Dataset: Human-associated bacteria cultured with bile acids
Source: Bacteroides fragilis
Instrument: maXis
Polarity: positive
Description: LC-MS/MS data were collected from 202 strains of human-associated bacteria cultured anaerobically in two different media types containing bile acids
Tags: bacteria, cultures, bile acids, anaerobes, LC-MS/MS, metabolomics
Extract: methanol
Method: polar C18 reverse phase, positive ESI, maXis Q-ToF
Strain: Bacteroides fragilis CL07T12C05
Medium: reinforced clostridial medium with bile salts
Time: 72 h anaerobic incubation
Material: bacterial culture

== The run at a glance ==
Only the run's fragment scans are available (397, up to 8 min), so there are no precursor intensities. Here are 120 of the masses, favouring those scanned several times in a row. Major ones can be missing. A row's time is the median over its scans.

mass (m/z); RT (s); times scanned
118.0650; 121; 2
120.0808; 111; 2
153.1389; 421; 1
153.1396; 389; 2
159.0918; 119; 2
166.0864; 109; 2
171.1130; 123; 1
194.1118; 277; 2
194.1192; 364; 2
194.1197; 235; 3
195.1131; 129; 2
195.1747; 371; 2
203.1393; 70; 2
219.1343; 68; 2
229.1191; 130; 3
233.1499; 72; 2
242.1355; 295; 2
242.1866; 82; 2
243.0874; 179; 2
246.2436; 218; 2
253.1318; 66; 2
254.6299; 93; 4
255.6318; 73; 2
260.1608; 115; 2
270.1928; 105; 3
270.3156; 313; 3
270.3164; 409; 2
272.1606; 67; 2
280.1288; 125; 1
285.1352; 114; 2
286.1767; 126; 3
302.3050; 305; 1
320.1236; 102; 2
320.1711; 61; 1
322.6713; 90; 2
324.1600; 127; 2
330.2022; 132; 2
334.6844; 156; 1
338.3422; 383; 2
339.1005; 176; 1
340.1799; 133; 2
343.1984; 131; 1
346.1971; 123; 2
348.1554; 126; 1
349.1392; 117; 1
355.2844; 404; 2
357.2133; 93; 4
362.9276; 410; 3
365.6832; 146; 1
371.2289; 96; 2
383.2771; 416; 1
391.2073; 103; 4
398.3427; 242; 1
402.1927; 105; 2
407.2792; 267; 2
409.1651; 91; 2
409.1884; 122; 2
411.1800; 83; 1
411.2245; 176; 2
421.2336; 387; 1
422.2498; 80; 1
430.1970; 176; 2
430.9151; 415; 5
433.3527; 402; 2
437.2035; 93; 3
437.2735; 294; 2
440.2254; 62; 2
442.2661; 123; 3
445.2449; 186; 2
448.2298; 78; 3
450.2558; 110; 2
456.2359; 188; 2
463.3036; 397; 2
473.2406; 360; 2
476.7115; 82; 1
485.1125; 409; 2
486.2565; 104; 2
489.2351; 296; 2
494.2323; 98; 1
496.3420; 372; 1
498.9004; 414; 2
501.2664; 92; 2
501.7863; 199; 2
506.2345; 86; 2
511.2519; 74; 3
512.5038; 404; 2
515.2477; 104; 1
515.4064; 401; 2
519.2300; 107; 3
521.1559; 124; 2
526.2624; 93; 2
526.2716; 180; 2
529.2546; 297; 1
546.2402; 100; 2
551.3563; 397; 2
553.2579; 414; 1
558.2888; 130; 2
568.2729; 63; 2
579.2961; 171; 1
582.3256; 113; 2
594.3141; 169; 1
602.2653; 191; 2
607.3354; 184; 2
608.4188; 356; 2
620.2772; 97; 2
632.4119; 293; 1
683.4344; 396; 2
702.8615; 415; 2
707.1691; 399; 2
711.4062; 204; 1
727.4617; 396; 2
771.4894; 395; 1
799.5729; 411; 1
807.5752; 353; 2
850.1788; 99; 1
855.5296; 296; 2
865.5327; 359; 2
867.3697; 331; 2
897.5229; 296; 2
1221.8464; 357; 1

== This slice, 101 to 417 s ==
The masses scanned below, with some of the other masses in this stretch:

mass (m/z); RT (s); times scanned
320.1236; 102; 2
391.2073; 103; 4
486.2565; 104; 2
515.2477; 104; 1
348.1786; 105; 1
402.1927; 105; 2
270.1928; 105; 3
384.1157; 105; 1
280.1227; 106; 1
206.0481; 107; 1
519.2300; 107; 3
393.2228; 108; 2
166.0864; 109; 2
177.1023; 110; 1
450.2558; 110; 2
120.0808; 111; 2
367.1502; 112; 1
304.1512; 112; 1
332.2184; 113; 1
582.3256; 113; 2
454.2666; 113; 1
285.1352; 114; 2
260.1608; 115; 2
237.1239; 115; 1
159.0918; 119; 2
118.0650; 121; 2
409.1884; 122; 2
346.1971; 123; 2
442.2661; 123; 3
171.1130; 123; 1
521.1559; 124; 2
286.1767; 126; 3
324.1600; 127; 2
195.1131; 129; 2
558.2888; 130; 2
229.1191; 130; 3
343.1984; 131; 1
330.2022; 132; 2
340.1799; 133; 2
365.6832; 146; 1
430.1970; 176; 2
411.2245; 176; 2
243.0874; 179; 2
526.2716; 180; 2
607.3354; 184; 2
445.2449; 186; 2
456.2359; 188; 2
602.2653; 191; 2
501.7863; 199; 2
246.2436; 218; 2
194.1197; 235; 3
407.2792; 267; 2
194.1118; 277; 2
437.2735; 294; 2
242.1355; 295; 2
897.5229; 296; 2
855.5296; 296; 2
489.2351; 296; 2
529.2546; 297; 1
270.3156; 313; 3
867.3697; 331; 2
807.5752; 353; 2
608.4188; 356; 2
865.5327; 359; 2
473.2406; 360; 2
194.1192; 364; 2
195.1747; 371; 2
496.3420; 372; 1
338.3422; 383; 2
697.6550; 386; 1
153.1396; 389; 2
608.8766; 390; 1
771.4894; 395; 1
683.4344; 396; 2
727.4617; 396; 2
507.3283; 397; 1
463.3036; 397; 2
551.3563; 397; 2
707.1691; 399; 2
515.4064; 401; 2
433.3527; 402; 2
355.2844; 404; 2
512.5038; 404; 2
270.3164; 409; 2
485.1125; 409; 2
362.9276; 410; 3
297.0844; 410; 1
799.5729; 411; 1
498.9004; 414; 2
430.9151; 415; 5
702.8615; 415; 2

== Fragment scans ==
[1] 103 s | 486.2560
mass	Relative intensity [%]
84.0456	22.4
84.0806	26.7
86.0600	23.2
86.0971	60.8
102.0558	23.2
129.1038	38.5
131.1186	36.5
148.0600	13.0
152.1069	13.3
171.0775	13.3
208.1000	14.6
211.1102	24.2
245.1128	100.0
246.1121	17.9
Tentative composition C21H36N5O8+. This scan alone may not settle the call. Confidence 0.76.

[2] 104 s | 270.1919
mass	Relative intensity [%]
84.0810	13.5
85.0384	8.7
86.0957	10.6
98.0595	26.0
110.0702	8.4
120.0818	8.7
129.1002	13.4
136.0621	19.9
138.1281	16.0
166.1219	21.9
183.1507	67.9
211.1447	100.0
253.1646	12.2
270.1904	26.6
[M+H]+ of C12H23N5O2; a weak lead is cyclo(L-Leu-Arg), CC(C)CC1NC(=O)C(CCCNC(=N)N)NC1=O or something close to it. Confidence 0.51. Likely class: Carboxylic acids and derivatives.
Structure candidates for C12H23N5O2 [M+H]+, most likely first: cyclo(L-Leu-Arg), CC(C)CC1NC(=O)C(CCCNC(=N)N)NC1=O: 44% | CCC(C)C1NC(=O)C(CCCNC(=N)N)NC1=O (in silico): 7% | none of these: 49%

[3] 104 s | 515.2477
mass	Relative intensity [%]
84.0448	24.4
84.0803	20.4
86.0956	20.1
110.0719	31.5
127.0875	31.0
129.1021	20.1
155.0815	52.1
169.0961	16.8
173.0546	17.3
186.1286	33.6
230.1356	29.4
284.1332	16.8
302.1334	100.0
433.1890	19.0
Tentative composition C21H35N6O9+. This scan alone may not settle the call. Confidence 0.71.
Structure candidates for C21H34N6O9 [M+H]+, most likely first: CC(C)C(NC(=O)C(N)CC(N)=O)C(=O)N1CCCC1C(=O)NCC(=O)NC(CCC(=O)O)C(=O)O (in silico): 13% | none of these: 87%

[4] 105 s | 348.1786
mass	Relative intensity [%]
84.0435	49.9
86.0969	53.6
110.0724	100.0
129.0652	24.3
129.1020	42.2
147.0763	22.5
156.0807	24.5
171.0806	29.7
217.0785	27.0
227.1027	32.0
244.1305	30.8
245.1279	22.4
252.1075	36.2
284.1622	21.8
Tentative composition C14H26N3O7+. This scan alone may not settle the call. Confidence 0.62.

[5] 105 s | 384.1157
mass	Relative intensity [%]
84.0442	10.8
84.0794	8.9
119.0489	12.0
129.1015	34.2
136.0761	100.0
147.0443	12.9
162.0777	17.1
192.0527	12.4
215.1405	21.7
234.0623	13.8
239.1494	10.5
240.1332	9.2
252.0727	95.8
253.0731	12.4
Likely S-N6-succinyladenosine, O=C(O)CC(Nc1ncnc2c1ncn2C1OC(CO)C(O)C1O)C(=O)O (C14H17N5O8, [M+H]+). Confidence 0.79. Likely class: Purine nucleosides.
Structure candidates for C14H17N5O8 [M+H]+, most likely first: S-N6-succinyladenosine, O=C(O)CC(Nc1ncnc2c1ncn2C1OC(CO)C(O)C1O)C(=O)O: 79% | none of these: 21%

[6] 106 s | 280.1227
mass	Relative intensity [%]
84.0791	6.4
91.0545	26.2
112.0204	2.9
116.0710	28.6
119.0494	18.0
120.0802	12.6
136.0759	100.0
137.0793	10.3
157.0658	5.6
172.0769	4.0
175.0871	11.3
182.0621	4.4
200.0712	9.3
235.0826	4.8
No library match. Formula: undetermined. Small ions: 136.0759 C8H10NO+, 116.0710 C5H10NO2+, 91.0545 C7H7+.

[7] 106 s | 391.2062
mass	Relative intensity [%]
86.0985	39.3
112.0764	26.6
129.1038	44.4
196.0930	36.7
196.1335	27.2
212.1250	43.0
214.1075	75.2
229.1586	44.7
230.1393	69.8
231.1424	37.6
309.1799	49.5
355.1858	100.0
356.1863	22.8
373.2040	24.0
Likely formula C17H30N2O8 ([M+H]+, ion C17H31N2O8+). Confidence 0.72.

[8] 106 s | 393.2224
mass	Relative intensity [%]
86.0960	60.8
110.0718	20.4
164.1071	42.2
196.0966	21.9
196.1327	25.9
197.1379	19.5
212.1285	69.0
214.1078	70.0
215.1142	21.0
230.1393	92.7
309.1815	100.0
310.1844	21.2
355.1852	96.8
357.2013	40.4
Likely formula C17H32N2O8 ([M+H]+, ion C17H33N2O8+). Confidence 0.88.

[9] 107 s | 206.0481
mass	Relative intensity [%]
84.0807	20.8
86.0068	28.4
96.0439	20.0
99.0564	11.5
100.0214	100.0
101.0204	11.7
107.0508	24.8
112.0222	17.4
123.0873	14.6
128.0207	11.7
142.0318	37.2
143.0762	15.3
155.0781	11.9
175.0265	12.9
Tentative composition C7H12NO4S+. Confidence 0.80.

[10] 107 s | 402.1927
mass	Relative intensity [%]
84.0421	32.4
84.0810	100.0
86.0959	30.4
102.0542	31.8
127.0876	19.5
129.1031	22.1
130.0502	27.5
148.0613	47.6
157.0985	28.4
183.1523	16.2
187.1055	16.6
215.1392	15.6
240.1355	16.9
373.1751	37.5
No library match. Formula: undetermined. Small ions: 130.0502 C5H8NO3+, 129.1031 C6H13N2O+, 102.0542 C4H8NO2+, 86.0959 C5H12N+, 84.0810 C5H10N+.

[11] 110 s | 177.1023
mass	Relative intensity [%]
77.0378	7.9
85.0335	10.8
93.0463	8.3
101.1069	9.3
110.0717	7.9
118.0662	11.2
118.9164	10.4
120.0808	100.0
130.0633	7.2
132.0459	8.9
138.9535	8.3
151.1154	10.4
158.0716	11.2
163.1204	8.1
Likely formula C10H12N2O ([M+H]+, ion C10H13N2O+). Confidence 0.85.

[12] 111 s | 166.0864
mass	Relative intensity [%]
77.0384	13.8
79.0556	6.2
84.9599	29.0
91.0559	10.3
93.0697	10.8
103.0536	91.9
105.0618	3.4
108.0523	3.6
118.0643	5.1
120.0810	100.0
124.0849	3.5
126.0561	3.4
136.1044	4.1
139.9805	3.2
Tentatively Phenylalanine, NC(Cc1ccccc1)C(=O)O (C9H11NO2, [M+H]+). Confidence 0.66. Likely class: Carboxylic acids and derivatives.
Structure candidates for C9H11NO2 [M+H]+, most likely first: Phenylalanine, NC(Cc1ccccc1)C(=O)O: 66% | none of these: 34%

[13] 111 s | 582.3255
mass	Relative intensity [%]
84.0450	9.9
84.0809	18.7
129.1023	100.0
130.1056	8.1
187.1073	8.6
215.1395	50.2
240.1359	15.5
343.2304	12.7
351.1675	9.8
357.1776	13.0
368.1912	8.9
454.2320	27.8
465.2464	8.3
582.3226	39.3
Likely formula C26H43N7O8 ([M+H]+, ion C26H44N7O8+). Confidence 0.80.
Structure candidates for C26H43N7O8 [M+H]+, most likely first: CC(C)C(NC(=O)C1CCCN1C(=O)C(CCCCN)NC(=O)C(CCC(N)=O)NC(=O)C1CCC(=O)N1)C(=O)O (in silico): 14% | none of these: 86%

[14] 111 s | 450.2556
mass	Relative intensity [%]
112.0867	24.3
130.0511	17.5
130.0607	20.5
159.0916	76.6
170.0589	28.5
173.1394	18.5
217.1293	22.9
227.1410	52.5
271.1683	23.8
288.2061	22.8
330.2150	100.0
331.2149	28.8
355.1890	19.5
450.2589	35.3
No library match. Formula: undetermined. Small ions: 159.0916 C10H11N2+, 112.0867 C5H10N3+.

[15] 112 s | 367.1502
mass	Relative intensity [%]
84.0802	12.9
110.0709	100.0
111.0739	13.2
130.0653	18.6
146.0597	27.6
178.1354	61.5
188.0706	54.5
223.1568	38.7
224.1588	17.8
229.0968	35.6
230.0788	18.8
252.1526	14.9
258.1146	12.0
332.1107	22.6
Ion formula C17H23N2O7+; adduct and structure open. Confidence 0.98.

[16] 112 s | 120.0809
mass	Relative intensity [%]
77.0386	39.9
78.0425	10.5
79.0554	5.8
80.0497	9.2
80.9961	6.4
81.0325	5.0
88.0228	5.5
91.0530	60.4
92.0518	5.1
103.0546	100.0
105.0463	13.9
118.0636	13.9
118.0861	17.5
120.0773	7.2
Ion formula C8H10N+; adduct and structure open. This scan alone may not settle the call. Confidence 0.98.

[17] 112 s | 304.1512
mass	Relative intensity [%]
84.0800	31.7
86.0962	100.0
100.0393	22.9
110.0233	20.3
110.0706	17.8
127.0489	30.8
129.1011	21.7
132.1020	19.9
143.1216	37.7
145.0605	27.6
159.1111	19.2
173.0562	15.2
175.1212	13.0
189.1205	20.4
Tentative composition C12H22N3O6+. Confidence 0.53.
Structure candidates for C12H21N3O6 [M+H]+, most likely first: Asp-Gly-Ile, CCC(C)C(NC(=O)CNC(=O)C(N)CC(=O)O)C(=O)O: 15% | Asp-Gly-Leu, CC(C)CC(NC(=O)CNC(=O)C(N)CC(=O)O)C(=O)O: 9% | Gly-Asp-Ile, CCC(C)C(NC(=O)C(CC(=O)O)NC(=O)CN)C(=O)O: 5% | Leu-Gly-Asp, CC(C)CC(N)C(=O)NCC(=O)NC(CC(=O)O)C(=O)O: 4% | Gly-Asp-Leu, CC(C)CC(NC(=O)C(CC(=O)O)NC(=O)CN)C(=O)O: 3% | none of these: 64%

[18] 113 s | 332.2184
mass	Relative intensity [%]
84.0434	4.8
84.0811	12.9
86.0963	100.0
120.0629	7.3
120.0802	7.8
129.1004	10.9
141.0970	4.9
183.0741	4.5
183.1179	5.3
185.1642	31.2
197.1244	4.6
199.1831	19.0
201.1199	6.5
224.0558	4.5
Likely formula C15H29N3O5 ([M+H]+, ion C15H30N3O5+). Confidence 0.78.
Structure candidates for C15H29N3O5 [M+H]+, most likely first: Ile-Val-Thr, CCC(C)C(N)C(=O)NC(C(=O)NC(C(=O)O)C(C)O)C(C)C: 19% | Leu-Val-Thr, CC(C)CC(N)C(=O)NC(C(=O)NC(C(=O)O)C(C)O)C(C)C: 11% | Ile-Leu-Ser, CCC(C)C(N)C(=O)NC(CC(C)C)C(=O)NC(CO)C(=O)O: 8% | Ile-Ile-Ser, CCC(C)C(N)C(=O)NC(C(=O)NC(CO)C(=O)O)C(C)CC: 7% | Val-Ile-Thr, CCC(C)C(NC(=O)C(N)C(C)C)C(=O)NC(C(=O)O)C(C)O: 5% | none of these: 50%

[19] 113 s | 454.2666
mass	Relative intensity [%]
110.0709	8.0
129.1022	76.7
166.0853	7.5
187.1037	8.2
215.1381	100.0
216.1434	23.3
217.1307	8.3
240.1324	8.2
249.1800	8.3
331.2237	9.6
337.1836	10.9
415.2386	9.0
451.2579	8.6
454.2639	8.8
Likely formula C21H35N5O6 ([M+H]+, ion C21H36N5O6+). Confidence 0.89. Likely class: Polypeptides. This scan alone may not settle the call.
Structure candidates for C21H35N5O6 [M+H]+, most likely first: CC(C)C(NC(=O)C1CCCN1C(=O)C(CCCCN)NC(=O)C1CCC(=O)N1)C(=O)O (in silico): 18% | none of these: 82%

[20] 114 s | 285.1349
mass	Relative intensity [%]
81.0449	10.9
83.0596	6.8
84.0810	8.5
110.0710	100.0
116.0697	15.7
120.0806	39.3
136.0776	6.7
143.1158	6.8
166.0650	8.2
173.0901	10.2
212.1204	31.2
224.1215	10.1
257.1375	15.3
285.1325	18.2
[M+H]+ of C15H16N4O2; a weak lead is CYCLO(-HIS-PHE), O=C1NC(Cc2cnc[nH]2)C(=O)NC1Cc1ccccc1 or something close to it. Confidence 0.59. Likely class: Carboxylic acids and derivatives.

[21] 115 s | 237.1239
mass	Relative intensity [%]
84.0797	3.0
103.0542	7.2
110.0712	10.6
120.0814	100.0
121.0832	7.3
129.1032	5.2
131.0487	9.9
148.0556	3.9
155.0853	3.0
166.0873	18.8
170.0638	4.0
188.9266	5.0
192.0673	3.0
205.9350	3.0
Likely formula C12H16N2O3 ([M+H]+, ion C12H17N2O3+). This scan alone may not settle the call. Confidence 0.90.
Structure candidates for C12H16N2O3 [M+H]+, most likely first: Ala-phe, CC(N)C(=O)NC(Cc1ccccc1)C(=O)O: 15% | none of these: 85%

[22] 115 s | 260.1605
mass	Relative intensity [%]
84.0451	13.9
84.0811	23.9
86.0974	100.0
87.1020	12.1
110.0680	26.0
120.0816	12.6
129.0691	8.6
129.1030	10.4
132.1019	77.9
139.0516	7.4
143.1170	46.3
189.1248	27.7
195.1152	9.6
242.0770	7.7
Likely formula C11H21N3O4 ([M+H]+, ion C11H22N3O4+). Confidence 0.84. Likely class: Carboxylic acids and derivatives.
Structure candidates for C11H21N3O4 [M+H]+, most likely first: Gly-Ala-Ile, CCC(C)C(NC(=O)C(C)NC(=O)CN)C(=O)O: 15% | Ala-Gly-Ile, CCC(C)C(NC(=O)CNC(=O)C(C)N)C(=O)O: 9% | Gly-Ile-Ala, CCC(C)C(NC(=O)CN)C(=O)NC(C)C(=O)O: 7% | none of these: 69%

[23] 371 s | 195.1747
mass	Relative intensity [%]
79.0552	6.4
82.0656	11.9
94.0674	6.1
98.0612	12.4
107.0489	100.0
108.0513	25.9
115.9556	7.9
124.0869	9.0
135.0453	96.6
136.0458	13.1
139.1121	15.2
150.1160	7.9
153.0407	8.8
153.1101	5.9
Likely formula C13H22O ([M+H]+, ion C13H23O+). Much of the strong signal is not assigned to this ion.

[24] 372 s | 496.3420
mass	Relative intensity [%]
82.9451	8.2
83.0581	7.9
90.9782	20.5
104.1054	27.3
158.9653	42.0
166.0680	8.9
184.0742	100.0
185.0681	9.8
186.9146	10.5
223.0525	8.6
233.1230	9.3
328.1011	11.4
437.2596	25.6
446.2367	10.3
Tentative composition C24H51NO7P+. Much of the strong signal is not assigned to this ion.

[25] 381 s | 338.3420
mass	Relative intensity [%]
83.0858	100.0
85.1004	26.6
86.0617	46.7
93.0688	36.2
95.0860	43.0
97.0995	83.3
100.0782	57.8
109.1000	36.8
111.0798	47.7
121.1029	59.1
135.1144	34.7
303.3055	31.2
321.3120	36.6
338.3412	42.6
Ion formula C22H44NO+; adduct and structure open. This scan alone may not settle the call.

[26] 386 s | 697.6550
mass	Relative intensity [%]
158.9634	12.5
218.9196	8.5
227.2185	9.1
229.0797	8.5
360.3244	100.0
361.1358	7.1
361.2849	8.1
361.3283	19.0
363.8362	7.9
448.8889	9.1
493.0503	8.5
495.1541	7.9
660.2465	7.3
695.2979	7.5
Tentative composition C44H86N2NaO2+. This scan alone may not settle the call. Confidence 0.73.

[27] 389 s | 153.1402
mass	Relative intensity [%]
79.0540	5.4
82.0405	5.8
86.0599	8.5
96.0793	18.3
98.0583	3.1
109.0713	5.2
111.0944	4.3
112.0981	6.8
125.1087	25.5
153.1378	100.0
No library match. Formula: undetermined. Mass differences fit C2H4 to 125.1087. Small ions: 79.0540 C6H7+.

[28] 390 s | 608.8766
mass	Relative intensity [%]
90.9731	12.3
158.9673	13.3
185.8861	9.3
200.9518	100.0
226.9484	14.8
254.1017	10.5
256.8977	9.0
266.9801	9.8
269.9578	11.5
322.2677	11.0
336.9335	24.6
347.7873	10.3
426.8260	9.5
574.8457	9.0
Reads as inorganic or metal-containing ion. Confidence 0.65.

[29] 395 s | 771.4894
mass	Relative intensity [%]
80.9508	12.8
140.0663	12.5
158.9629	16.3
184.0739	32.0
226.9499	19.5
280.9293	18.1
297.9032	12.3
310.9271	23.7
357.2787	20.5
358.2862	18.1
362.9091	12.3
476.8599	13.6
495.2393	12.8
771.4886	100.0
Tentative composition C40H72N2O10P+. This scan alone may not settle the call.

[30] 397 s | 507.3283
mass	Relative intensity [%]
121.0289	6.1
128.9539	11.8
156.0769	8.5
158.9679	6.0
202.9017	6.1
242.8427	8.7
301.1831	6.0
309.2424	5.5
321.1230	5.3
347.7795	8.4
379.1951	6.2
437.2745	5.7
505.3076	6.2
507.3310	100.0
Tentative composition C29H47O7+. This scan alone may not settle the call.

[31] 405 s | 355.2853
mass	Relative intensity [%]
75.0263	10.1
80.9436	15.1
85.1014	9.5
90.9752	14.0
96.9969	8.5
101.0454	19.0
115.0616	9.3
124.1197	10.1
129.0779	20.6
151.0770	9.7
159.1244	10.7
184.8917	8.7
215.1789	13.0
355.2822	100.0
Tentative composition C21H39O4+. This scan alone may not settle the call. Much of the strong signal is not assigned to this ion.

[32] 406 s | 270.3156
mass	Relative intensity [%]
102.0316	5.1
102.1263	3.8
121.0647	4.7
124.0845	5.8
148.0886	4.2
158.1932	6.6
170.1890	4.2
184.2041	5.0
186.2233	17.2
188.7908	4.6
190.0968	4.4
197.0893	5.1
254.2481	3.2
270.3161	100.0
Ion formula C18H40N+; adduct and structure open.

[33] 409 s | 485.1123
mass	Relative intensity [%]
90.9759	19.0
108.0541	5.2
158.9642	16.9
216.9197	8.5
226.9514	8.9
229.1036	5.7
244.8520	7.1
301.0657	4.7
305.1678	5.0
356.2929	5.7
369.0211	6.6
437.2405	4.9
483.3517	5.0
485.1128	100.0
Ion formula C23H21F3N2NaO3S+; adduct and structure open. Another ion of the same compound would help confirm this.

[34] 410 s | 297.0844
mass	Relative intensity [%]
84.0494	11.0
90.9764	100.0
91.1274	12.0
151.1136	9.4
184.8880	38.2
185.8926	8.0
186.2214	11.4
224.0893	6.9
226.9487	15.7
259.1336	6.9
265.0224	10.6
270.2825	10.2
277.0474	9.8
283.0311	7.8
Reads as inorganic or metal-containing ion. Confidence 0.80.

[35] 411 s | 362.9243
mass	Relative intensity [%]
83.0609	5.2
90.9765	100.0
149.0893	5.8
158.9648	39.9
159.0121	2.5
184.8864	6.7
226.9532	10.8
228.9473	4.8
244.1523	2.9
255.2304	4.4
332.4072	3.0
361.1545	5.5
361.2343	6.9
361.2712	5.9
Reads as salt cluster ion. Confidence 0.80.

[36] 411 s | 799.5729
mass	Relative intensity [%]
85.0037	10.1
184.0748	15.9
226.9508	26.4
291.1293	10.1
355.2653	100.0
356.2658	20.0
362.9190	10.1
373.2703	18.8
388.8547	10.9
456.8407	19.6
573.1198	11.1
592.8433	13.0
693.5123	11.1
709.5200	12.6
Tentative composition C48H79O9+. This scan alone may not settle the call.

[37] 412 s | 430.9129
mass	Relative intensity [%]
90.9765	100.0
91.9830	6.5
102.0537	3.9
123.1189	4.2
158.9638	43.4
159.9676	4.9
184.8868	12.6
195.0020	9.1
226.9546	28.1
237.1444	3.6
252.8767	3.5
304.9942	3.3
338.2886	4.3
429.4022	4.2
Reads as salt cluster ion. Confidence 0.84.

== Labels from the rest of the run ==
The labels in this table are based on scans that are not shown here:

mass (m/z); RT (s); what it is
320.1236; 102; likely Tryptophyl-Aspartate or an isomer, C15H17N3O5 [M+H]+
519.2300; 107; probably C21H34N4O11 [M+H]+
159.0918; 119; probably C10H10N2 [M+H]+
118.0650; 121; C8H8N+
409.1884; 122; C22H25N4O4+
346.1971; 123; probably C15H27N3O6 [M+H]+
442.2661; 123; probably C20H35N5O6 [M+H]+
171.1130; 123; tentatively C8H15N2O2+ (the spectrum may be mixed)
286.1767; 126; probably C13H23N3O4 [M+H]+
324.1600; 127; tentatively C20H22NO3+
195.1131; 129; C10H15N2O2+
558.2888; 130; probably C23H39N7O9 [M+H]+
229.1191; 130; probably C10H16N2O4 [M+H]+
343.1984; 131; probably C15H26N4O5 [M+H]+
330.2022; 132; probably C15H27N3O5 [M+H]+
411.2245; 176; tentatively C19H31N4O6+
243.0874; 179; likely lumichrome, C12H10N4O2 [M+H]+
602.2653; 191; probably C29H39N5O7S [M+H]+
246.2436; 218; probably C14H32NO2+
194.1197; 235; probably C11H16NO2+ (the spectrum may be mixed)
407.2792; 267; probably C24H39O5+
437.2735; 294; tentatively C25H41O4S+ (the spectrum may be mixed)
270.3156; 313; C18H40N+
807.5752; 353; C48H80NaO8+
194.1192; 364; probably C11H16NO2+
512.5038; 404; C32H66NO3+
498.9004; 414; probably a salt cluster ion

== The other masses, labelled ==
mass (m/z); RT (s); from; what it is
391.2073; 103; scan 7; probably C17H30N2O8 [M+H]+
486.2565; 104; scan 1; tentatively C21H36N5O8+
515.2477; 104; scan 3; tentatively C21H35N6O9+
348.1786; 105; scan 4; tentatively C14H26N3O7+
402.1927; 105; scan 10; no label
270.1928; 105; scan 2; tentatively cyclo(L-Leu-Arg) or an isomer, C12H23N5O2 [M+H]+
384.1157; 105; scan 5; likely S-N6-succinyladenosine, C14H17N5O8 [M+H]+
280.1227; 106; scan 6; no label
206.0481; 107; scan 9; tentatively C7H12NO4S+
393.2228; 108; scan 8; probably C17H32N2O8 [M+H]+
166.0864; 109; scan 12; tentatively Phenylalanine, C9H11NO2 [M+H]+
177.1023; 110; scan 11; probably C10H12N2O [M+H]+
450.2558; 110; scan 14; no label
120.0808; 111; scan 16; probably C8H10N+
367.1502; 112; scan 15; C17H23N2O7+
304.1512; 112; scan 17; tentatively C12H22N3O6+
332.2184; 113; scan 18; probably C15H29N3O5 [M+H]+
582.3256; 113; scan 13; probably C26H43N7O8 [M+H]+
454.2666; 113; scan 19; probably C21H35N5O6 [M+H]+
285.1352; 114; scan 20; tentatively CYCLO(-HIS-PHE) or an isomer, C15H16N4O2 [M+H]+
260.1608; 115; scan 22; probably C11H21N3O4 [M+H]+
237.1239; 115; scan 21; probably C12H16N2O3 [M+H]+
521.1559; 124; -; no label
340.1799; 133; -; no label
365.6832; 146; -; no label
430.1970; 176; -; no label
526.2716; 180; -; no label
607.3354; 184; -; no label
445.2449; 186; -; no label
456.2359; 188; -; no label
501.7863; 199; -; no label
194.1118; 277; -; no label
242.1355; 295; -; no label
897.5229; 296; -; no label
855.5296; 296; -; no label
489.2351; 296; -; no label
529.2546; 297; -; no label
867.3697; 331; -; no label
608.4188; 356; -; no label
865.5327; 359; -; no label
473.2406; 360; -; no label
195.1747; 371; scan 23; probably C13H22O [M+H]+ (the spectrum may be mixed)
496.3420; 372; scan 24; tentatively C24H51NO7P+ (the spectrum may be mixed)
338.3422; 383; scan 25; probably C22H44NO+
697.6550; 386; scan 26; tentatively C44H86N2NaO2+
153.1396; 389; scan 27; no label
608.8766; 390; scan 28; probably an inorganic or metal-containing ion
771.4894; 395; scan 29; tentatively C40H72N2O10P+
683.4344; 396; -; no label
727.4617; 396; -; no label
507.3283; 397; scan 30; tentatively C29H47O7+, in a PEG-type series, so probably a contaminant
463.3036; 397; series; probably a PEG-type polymer or detergent, one of a series with steps of C2H4O
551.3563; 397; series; probably a PEG-type polymer or detergent, one of a series with steps of C2H4O
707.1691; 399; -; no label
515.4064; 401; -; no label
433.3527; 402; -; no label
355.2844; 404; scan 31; tentatively C21H39O4+ (the spectrum may be mixed)
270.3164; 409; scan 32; probably C18H40N+
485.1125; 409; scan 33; probably C23H21F3N2NaO3S+
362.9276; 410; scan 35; probably a salt cluster ion
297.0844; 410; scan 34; probably an inorganic or metal-containing ion
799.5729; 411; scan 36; tentatively C48H79O9+
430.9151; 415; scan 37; probably a salt cluster ion
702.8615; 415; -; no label